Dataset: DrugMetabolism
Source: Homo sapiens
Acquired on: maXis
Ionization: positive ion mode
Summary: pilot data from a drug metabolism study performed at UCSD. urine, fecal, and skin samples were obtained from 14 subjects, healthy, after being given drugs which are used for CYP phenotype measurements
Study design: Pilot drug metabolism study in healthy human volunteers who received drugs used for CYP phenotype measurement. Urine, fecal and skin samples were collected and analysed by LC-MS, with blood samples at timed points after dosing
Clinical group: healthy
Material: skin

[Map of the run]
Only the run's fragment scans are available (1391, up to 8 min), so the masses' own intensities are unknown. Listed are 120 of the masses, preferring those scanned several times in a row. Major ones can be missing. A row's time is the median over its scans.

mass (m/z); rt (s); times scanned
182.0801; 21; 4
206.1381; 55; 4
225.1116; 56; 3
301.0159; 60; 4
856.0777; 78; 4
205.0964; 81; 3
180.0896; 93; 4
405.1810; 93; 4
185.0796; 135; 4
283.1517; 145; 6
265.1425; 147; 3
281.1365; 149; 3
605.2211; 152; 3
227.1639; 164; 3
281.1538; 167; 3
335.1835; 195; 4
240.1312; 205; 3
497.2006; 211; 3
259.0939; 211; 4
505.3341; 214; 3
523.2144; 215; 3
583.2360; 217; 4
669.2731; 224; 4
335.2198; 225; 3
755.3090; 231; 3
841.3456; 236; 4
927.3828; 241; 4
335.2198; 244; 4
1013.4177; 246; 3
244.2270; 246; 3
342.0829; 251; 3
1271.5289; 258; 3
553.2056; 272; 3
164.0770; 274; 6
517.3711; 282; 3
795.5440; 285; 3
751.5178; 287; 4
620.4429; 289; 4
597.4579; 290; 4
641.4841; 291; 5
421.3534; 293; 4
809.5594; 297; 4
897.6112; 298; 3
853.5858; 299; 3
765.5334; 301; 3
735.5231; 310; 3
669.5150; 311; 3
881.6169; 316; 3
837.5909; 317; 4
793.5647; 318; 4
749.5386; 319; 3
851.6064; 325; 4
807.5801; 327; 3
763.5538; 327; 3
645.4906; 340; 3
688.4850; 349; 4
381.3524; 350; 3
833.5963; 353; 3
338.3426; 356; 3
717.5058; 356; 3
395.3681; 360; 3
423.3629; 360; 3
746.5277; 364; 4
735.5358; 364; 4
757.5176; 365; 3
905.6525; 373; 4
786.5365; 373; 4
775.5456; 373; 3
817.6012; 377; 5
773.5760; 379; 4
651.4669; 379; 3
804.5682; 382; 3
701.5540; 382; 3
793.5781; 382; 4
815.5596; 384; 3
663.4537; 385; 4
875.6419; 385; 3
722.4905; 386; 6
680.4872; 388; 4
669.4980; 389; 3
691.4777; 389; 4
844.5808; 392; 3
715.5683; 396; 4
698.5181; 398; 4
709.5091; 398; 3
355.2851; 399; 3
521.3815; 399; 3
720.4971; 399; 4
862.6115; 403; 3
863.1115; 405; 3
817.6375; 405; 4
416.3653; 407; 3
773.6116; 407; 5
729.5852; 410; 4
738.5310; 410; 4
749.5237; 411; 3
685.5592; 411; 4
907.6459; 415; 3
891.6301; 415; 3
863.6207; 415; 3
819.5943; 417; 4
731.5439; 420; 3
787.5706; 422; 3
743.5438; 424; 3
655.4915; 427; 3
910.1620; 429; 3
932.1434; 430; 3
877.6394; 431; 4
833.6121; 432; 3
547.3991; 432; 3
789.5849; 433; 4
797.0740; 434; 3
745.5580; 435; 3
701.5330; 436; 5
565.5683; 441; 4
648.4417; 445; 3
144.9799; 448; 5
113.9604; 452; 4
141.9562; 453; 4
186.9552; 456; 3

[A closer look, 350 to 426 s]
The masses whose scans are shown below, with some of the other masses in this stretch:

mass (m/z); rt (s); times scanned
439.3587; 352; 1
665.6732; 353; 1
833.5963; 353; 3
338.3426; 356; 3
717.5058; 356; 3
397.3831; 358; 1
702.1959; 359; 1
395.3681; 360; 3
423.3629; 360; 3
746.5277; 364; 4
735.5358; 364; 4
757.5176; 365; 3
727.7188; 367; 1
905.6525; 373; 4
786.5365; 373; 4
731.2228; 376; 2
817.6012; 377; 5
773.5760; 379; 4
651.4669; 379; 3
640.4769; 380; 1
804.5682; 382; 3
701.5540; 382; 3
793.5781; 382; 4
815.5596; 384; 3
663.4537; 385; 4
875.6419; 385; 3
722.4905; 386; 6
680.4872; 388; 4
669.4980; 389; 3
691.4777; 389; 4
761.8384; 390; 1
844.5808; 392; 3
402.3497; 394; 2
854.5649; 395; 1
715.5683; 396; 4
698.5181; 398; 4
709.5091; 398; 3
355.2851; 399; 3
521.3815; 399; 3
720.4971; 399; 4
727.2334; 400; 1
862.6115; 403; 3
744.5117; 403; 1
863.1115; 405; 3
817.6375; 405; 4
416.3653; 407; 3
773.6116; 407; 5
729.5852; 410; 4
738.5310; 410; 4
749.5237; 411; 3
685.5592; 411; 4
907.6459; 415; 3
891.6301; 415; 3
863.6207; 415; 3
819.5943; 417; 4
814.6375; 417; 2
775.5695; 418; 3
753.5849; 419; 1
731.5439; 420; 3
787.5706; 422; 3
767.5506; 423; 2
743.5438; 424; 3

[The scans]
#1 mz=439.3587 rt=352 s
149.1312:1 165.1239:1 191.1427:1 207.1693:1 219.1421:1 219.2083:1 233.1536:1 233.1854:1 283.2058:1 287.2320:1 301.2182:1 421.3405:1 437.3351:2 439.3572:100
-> The ion is C30H47O2+. A better scan would help confirm this.

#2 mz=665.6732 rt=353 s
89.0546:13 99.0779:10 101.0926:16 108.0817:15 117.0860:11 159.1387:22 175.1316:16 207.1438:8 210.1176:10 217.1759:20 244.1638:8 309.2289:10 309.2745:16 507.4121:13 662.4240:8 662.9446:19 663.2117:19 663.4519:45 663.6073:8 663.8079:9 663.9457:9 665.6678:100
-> By mass alone: 159.1387 C9H19O2+, 108.0817 C7H10N+.

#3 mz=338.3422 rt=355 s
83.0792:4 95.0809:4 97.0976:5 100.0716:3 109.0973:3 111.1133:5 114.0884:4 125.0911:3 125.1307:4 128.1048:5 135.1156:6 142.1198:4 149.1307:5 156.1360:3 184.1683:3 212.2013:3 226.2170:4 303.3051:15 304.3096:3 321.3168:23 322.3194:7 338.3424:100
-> [M+H]+ of FA 22:1 amide, C22H43NO. Estimated probability 0.95.
Fragment ions:
  125.1307: C9H17+
  128.1048: C7H14NO+
  135.1156: C10H15+
  149.1307: C11H17+
  156.1360: C9H18NO+
  184.1683: C11H22NO+
  212.2013: C13H26NO+
  226.2170: C14H28NO+
  303.3051: C22H39+
  321.3168: C22H41O+
  338.3424: C22H44NO+ precursor

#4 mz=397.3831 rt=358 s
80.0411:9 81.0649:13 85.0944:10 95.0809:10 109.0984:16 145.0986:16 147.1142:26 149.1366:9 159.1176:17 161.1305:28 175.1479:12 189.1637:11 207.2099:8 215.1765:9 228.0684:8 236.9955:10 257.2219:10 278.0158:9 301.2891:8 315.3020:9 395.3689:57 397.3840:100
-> Ion formula probably C29H49+.

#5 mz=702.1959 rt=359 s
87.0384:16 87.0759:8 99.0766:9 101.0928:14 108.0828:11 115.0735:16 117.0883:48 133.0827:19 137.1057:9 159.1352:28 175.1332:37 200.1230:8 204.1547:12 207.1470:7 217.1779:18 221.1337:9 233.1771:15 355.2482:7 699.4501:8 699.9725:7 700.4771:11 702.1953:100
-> Best formula C27H30F3N7O12 as [M+H]+; not identified further.
Fragment ions:
  108.0828: C4H11FNO+
  137.1057: C8H13N2+
  355.2482: C21H31N4O+
  702.1953: C27H31F3N7O12+ precursor

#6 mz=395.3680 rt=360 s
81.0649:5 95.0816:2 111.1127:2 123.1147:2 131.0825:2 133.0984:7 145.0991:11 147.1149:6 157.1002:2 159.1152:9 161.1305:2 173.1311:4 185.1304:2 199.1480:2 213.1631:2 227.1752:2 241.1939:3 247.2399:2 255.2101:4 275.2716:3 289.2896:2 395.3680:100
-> Ion formula probably C29H47+. Estimated probability 0.88. Likely class: Steroids and steroid derivatives.
Chance of each structure:
  Ikshusterol, CCC(CCC(C)C1CCC2C3C(O)C=C4CC(O)CCC4(C)C3CCC12C)C(C)C as [M+H-2H2O]+: 0.19
  Stigmast-4-ene-3,6-diol, CCC(CCC(C)C1CCC2C3CC(O)C4=CC(O)CCC4(C)C3CCC12C)C(C)C as [M+H-2H2O]+: 0.04
  CCC(CCC(C)C1CCC2C3C=CC4=CC=CCC4(C)C3CCC12C)C(C)C as [M+H]+: 0.04
  not listed: 0.73
Fragment ions:
  123.1147: C9H15+
  145.0991: C11H13+
  147.1149: C11H15+
  157.1002: C12H13+
  159.1152: C12H15+
  161.1305: C12H17+
  173.1311: C13H17+
  185.1304: C14H17+
  199.1480: C15H19+
  213.1631: C16H21+
  241.1939: C18H25+
  247.2399: C18H31+
  255.2101: C19H27+
  275.2716: C20H35+
  289.2896: C21H37+
  395.3680: C29H47+ precursor

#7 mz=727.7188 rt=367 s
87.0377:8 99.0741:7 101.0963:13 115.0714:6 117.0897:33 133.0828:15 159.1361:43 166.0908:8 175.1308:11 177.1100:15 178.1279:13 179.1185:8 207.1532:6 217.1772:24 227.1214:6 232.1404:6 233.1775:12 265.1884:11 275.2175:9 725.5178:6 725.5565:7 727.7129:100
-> Ranked ion formulas (unconfirmed): C46H95O5+, score 0.36.

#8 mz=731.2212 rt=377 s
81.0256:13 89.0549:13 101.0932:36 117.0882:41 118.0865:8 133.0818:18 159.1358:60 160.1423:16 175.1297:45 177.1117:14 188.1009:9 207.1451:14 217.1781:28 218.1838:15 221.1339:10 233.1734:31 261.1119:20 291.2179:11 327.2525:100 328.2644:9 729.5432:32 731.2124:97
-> By mass alone: 160.1423 C7H18N3O+, 118.0865 C5H12NO2+.

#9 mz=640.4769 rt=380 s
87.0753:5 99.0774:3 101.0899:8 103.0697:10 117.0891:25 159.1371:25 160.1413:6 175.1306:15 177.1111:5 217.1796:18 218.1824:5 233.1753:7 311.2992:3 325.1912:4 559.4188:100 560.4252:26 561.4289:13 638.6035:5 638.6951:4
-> Ranked ion formulas (unconfirmed): C36H66NO8+, score 0.55. If C36H66NO8+: assigned ions: 559.4188 C31H59O8+, 233.1753 C12H25O4+, 217.1796 C12H25O3+, 175.1306 C9H19O3+, 159.1371 C9H19O2+, 117.0891 C6H13O2+.

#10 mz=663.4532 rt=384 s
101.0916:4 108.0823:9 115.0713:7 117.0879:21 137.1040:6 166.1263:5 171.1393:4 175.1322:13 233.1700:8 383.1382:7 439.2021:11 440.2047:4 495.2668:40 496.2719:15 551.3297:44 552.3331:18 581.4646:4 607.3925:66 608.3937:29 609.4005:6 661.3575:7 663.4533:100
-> Tentative: Tris(2,4-di-tert-butylphenyl)phosphate (C42H63O4P, [M+H]+), CC(C)(C)c1ccc(OP(=O)(Oc2ccc(C(C)(C)C)cc2C(C)(C)C)Oc2ccc(C(C)(C)C)cc2C(C)(C)C)c(C(C)(C)C)c1, or a close isomer. Class: Organic acids and derivatives > Organic phosphoric acids and derivatives.
Fragment ions:
  383.1382: C22H24O4P+
  439.2021: C26H32O4P+
  495.2668: C30H40O4P+
  551.3297: C34H48O4P+
  607.3925: C38H56O4P+
  609.4005: C38H58O4P+
  663.4533: C42H64O4P+ precursor

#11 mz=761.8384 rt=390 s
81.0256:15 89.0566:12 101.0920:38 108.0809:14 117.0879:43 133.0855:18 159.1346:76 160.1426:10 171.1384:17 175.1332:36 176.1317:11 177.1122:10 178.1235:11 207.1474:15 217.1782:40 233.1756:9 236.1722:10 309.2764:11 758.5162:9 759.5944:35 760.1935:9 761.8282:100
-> By mass alone: 160.1426 C7H18N3O+, 108.0809 C7H10N+.

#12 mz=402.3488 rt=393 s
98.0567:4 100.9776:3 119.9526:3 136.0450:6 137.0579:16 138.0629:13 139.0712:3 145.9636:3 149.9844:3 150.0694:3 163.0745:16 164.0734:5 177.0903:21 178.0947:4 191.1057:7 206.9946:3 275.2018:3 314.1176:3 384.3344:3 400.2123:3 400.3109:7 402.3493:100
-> Ranked ion formulas (unconfirmed): C25H44N3O+, score 0.33; C23H49NO2P+, score 0.13. Losses from the precursor: H2O to 384.3344.

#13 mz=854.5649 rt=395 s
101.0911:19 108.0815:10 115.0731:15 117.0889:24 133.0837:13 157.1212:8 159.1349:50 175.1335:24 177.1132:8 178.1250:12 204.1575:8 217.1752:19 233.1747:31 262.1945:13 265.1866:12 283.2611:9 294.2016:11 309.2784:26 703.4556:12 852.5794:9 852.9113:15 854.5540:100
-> Ion formula probably C48H82NNaO8P+. Another ion of the same compound would help confirm this. Estimated probability 0.50.
Fragment ions:
  108.0815: C7H10N+
  117.0889: C6H13O2+
  157.1212: C9H17O2+
  175.1335: C9H19O3+
  204.1575: C10H22NO3+
  233.1747: C12H25O4+
  283.2611: C18H35O2+
  294.2016: C15H29NNaO3+
  854.5540: C48H82NNaO8P+ precursor

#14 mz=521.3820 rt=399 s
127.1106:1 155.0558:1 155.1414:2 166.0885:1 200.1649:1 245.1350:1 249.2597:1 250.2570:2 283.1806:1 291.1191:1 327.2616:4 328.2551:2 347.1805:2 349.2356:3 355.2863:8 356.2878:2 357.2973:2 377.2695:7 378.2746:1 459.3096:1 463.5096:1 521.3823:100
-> Ion formula probably C29H54NaO6+.
Fragment ions:
  127.1106: C8H15O+
  155.0558: C4H11O6+
  155.1414: C10H19O+
  327.2616: C21H36NaO+
  349.2356: C19H34NaO4+
  355.2863: C21H39O4+
  357.2973: C21H41O4+
  521.3823: C29H54NaO6+ precursor

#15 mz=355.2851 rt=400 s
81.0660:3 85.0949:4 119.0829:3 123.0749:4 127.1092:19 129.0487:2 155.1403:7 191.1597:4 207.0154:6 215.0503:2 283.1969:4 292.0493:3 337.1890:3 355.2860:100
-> Ion formula probably C21H39O4+. A better scan would help confirm this.

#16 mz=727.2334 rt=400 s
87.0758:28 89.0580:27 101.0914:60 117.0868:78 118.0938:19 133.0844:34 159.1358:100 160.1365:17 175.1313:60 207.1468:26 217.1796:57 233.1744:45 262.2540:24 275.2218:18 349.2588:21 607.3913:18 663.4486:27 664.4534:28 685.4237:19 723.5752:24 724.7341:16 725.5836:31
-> By mass alone: 89.0580 C4H9O2+. Possible markers: 89.0580 (polyethylene glycol unit).

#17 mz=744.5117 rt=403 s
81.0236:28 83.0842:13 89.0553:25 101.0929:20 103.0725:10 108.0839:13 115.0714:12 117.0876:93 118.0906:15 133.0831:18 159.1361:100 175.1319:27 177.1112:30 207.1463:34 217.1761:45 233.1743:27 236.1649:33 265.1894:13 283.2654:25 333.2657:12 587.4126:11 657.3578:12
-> By mass alone: 83.0842 C6H11+.

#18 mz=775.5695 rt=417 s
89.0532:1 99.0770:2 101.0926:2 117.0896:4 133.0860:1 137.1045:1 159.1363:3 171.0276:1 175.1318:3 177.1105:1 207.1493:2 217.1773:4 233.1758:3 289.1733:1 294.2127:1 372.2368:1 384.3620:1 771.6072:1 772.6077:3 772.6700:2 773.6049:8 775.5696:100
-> Ion formula probably C44H80NaO9+. Another ion of the same compound would help confirm this.

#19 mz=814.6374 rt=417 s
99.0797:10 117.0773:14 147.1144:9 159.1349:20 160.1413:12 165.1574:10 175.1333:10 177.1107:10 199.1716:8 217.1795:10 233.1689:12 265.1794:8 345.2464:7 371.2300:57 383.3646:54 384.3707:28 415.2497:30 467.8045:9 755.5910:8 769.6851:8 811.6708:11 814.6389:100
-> No annotation.

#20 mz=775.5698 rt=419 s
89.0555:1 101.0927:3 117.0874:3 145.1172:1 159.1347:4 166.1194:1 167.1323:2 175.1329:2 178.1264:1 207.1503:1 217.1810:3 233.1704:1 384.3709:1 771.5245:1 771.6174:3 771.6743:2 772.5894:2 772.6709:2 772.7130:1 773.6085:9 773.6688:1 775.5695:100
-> Ion formula probably C44H80NaO9+. Another ion of the same compound would help confirm this.

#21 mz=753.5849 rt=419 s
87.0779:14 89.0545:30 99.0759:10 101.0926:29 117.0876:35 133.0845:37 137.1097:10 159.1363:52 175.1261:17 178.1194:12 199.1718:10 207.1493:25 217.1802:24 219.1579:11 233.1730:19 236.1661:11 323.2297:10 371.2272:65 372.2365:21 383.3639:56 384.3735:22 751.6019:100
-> Ion formula probably C44H81O9+. Another ion of the same compound would help confirm this. Estimated probability 0.76.
Fragment ions:
  159.1363: C9H19O2+
  217.1802: C12H25O3+
  219.1579: C11H23O4+
  233.1730: C12H25O4+
  371.2272: C16H35O9+
  383.3639: C28H47+

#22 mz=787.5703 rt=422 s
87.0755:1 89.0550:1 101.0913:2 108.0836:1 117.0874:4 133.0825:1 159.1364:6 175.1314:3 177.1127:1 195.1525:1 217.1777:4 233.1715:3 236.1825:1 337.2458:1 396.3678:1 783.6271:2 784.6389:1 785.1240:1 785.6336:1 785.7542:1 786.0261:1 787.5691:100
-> Not annotated.

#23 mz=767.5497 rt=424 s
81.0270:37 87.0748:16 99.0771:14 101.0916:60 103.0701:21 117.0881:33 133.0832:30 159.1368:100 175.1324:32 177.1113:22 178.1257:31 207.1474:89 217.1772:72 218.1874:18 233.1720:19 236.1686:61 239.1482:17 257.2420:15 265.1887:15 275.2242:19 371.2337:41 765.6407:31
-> No annotation.

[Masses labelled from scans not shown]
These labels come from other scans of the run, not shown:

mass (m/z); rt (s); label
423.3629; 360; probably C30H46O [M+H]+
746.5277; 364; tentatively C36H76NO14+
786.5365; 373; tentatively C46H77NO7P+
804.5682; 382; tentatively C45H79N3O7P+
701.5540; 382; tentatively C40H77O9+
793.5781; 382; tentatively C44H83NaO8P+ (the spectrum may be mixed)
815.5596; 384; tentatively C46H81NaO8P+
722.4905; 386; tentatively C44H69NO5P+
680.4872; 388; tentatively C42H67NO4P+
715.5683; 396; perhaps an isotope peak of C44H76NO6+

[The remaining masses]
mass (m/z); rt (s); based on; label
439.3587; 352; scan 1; probably C30H47O2+
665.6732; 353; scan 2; unknown
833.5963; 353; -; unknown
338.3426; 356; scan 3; FA 22:1 amide, C22H43NO [M+H]+, usually a lab contaminant
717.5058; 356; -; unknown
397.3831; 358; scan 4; tentatively C29H49+
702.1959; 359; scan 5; probably C27H30F3N7O12 [M+H]+
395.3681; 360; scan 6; tentatively C29H47+
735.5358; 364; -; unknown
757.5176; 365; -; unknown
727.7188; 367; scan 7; unknown
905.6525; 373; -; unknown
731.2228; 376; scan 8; unknown
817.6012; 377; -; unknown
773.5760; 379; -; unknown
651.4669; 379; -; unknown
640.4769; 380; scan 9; unknown
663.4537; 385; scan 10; tentatively Tris(2,4-di-tert-butylphenyl)phosphate or an isomer, C42H63O4P [M+H]+, usually a lab contaminant
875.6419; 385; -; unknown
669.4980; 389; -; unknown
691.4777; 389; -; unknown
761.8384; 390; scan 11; unknown
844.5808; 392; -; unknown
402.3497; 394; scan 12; unknown
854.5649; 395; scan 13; tentatively C48H82NNaO8P+
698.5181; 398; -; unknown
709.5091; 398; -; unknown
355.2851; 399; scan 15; tentatively C21H39O4+
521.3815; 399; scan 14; tentatively C29H54NaO6+
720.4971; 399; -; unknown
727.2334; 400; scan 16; unknown
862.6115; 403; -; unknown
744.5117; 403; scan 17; unknown
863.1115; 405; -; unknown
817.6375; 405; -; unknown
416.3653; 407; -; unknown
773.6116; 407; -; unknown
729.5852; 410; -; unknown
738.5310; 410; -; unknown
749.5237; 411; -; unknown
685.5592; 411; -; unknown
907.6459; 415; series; likely a PEG-type polymer or detergent, in a series 44.026 Da apart in neutral mass
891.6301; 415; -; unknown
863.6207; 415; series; likely a PEG-type polymer or detergent, in a series 44.026 Da apart in neutral mass
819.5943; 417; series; likely a PEG-type polymer or detergent, in a series 44.026 Da apart in neutral mass
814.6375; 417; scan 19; unknown
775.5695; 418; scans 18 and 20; tentatively C44H80NaO9+, in a PEG-type series, so probably a contaminant
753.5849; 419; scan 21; tentatively C44H81O9+
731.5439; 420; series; likely a PEG-type polymer or detergent, in a series 44.026 Da apart in neutral mass
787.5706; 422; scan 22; unknown
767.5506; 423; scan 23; unknown
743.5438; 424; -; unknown